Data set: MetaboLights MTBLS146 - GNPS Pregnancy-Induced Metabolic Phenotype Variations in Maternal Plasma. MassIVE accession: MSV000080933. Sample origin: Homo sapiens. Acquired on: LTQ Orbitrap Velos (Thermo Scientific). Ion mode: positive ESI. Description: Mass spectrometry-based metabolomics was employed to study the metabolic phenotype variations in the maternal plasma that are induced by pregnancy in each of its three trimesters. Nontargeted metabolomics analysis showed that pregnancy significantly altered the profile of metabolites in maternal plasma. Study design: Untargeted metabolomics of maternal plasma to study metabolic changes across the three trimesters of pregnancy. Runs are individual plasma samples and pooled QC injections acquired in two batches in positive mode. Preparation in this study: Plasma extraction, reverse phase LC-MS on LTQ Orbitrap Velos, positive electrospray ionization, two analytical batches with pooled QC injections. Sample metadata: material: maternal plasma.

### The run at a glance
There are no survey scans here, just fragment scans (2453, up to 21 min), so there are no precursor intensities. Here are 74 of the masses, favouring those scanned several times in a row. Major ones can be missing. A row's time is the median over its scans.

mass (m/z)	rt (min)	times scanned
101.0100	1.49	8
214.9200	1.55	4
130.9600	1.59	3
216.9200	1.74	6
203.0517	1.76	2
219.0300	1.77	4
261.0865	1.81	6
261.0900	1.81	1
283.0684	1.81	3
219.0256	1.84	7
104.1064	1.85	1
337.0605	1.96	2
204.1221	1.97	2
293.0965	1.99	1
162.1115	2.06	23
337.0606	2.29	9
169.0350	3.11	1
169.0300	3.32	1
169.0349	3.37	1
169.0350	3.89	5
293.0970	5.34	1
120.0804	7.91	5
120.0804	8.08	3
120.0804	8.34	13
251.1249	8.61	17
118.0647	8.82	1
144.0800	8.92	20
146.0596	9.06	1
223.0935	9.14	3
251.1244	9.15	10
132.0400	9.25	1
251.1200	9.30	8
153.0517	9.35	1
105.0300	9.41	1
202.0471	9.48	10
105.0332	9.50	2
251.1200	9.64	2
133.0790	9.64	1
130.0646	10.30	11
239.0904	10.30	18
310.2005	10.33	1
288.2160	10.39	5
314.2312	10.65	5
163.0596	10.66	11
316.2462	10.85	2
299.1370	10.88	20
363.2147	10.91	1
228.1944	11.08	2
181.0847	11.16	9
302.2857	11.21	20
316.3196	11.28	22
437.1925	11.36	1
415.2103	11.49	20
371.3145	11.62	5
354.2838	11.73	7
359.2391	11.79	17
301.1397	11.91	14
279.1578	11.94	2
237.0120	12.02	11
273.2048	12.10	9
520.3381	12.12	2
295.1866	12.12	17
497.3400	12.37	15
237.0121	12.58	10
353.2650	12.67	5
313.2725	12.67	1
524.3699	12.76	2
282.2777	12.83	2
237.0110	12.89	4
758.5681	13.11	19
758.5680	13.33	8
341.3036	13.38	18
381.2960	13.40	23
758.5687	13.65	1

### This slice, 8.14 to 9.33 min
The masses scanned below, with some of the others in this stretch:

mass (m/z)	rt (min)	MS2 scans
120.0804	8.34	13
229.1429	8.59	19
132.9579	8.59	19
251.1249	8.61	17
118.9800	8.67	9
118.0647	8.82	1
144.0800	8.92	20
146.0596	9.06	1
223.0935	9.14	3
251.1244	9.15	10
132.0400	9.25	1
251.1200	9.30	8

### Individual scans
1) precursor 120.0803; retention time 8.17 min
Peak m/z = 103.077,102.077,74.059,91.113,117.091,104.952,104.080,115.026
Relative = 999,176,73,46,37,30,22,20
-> Ion formula probably C8H10N+. This scan alone may not settle the call. Much of the strong signal is not assigned to this ion.

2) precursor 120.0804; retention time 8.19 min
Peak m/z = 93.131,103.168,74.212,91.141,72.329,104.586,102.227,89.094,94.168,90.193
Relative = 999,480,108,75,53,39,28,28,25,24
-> Ion formula probably C8H10N+. This scan alone may not settle the call. Much of the strong signal is not assigned to this ion.

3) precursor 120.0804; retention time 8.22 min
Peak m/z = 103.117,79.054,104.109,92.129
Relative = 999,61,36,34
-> Ion formula probably C8H10N+. This scan alone may not settle the call. Much of the strong signal is not assigned to this ion.

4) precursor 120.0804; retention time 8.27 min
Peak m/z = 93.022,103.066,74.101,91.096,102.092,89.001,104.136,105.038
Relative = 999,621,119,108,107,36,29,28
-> Ion formula probably C8H10N+. This scan alone may not settle the call. Much of the strong signal is not assigned to this ion.

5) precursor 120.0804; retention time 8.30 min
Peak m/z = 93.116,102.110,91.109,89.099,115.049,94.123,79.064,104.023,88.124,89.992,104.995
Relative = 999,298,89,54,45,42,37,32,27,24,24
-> Ion formula probably C8H10N+. This scan alone may not settle the call. Much of the strong signal is not assigned to this ion.

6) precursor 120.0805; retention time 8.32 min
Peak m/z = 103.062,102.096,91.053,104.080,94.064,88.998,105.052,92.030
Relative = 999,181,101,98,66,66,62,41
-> Ion formula probably C8H10N+. This scan alone may not settle the call. Much of the strong signal is not assigned to this ion.

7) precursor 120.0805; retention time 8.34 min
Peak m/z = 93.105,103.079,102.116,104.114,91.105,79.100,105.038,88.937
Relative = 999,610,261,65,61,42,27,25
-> Ion formula probably C8H10N+. This scan alone may not settle the call. Much of the strong signal is not assigned to this ion.

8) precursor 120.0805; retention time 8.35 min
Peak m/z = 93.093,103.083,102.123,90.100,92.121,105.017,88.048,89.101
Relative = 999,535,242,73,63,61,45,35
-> Ion formula probably C8H10N+. This scan alone may not settle the call. Much of the strong signal is not assigned to this ion.

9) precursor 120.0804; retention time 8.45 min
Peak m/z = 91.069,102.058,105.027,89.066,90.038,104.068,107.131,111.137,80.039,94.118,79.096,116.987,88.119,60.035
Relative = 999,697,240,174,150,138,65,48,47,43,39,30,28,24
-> Ion formula probably C8H10N+. This scan alone may not settle the call. Much of the strong signal is not assigned to this ion.

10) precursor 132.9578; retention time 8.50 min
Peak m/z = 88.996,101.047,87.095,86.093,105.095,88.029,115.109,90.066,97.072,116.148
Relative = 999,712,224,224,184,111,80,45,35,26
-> Reads as inorganic or metal-containing ion. This scan alone may not settle the call. Estimated probability 0.68.

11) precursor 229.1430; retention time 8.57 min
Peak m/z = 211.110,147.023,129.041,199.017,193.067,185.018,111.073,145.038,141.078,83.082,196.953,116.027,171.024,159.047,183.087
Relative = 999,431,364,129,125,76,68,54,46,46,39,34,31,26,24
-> Ion formula probably C12H21O4+. This scan alone may not settle the call. Much of the strong signal is not assigned to this ion.

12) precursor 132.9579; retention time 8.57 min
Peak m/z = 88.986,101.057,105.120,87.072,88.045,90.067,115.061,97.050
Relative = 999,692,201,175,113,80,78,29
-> Reads as inorganic or metal-containing ion. This scan alone may not settle the call. Estimated probability 0.66.

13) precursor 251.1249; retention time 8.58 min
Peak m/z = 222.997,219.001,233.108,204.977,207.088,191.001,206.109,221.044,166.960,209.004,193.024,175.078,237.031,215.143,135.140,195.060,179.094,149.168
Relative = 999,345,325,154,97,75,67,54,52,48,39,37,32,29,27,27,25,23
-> Ion formula C12H20NaO4+; adduct and structure open. This ion alone may not settle the call. Much of the strong signal is not assigned to this ion.

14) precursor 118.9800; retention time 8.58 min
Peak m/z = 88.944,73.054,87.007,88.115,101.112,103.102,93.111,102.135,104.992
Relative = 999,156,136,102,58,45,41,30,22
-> Reads as inorganic or metal-containing ion. This scan alone may not settle the call. Estimated probability 0.78.

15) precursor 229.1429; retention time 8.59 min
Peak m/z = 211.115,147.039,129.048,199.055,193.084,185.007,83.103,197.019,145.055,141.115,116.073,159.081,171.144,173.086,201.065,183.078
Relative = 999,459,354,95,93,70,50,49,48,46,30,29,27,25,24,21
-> Ion formula probably C12H21O4+. This scan alone may not settle the call. Much of the strong signal is not assigned to this ion.

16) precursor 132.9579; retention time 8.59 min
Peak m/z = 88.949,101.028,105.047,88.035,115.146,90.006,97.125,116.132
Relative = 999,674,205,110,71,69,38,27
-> Reads as inorganic or metal-containing ion. This scan alone may not settle the call. Estimated probability 0.68.

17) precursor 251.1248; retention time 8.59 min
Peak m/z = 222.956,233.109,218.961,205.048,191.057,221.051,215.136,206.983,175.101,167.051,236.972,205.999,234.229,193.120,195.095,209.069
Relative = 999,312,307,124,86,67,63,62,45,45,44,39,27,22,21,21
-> Ion formula C12H20NaO4+; adduct and structure open. This ion alone may not settle the call. Much of the strong signal is not assigned to this ion.

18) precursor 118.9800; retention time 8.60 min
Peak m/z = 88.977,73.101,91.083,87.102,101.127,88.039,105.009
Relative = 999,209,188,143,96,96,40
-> Reads as inorganic or metal-containing ion. This scan alone may not settle the call. Estimated probability 0.78.

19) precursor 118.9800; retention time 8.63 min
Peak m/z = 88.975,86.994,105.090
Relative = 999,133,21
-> Reads as inorganic or metal-containing ion. This scan alone may not settle the call. Estimated probability 0.78.

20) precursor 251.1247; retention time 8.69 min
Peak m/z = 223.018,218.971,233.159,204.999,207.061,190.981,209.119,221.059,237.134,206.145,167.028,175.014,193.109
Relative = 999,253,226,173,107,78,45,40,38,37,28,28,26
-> Ion formula C12H20NaO4+; adduct and structure open. This ion alone may not settle the call. Much of the strong signal is not assigned to this ion.

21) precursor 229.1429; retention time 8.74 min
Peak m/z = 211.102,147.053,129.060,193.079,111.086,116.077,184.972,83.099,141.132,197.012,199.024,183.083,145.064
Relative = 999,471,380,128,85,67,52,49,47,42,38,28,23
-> Ion formula C12H21O4+; adduct and structure open. This scan alone may not settle the call. Much of the strong signal is not assigned to this ion.

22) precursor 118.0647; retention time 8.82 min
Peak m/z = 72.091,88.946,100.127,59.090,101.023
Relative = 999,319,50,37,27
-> Ion formula probably C8H8N+. This scan alone may not settle the call. Much of the strong signal is not assigned to this ion.

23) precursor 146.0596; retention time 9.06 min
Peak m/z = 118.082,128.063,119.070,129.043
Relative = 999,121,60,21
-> Ion formula probably C9H8NO+. This scan alone may not settle the call. Much of the strong signal is not assigned to this ion.

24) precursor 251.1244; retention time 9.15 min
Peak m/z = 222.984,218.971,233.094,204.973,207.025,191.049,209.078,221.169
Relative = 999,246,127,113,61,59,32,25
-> Ion formula probably C12H20NaO4+. This ion alone may not settle the call. Much of the strong signal is not assigned to this ion.

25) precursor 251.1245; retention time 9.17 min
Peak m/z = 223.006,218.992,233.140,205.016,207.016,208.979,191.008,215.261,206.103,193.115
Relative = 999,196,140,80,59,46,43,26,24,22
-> Ion formula probably C12H20NaO4+. This ion alone may not settle the call. Much of the strong signal is not assigned to this ion.

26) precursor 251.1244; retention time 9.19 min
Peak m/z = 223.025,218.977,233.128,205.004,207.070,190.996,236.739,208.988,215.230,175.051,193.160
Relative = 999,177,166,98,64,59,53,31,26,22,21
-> Ion formula probably C12H20NaO4+. This ion alone may not settle the call. Much of the strong signal is not assigned to this ion.

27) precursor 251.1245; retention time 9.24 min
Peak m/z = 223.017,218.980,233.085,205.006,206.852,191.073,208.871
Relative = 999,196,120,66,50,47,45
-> Ion formula probably C12H20NaO4+. This ion alone may not settle the call. Much of the strong signal is not assigned to this ion.

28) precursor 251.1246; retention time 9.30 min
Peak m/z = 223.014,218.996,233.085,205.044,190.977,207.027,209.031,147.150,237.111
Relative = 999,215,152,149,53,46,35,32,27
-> Ion formula probably C12H20NaO4+. This ion alone may not settle the call. Much of the strong signal is not assigned to this ion.

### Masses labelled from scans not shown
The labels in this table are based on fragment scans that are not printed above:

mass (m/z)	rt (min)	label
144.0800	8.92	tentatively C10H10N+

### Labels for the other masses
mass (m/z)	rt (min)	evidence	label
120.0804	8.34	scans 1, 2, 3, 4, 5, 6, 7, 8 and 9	tentatively C8H10N+ (the spectrum may be mixed)
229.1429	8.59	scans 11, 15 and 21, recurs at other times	tentatively C12H21O4+ (the spectrum may be mixed) (perhaps background, or a peak's tail)
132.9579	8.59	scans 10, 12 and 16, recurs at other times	probably an inorganic or metal-containing ion (perhaps background, or a peak's tail)
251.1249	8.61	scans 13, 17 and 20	probably C12H20NaO4+ (the spectrum may be mixed)
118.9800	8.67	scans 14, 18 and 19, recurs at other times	probably an inorganic or metal-containing ion (perhaps background, or a peak's tail)
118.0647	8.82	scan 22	tentatively C8H8N+ (the spectrum may be mixed)
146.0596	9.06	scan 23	tentatively C9H8NO+ (the spectrum may be mixed)
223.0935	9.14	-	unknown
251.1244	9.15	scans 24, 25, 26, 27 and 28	tentatively C12H20NaO4+ (the spectrum may be mixed)
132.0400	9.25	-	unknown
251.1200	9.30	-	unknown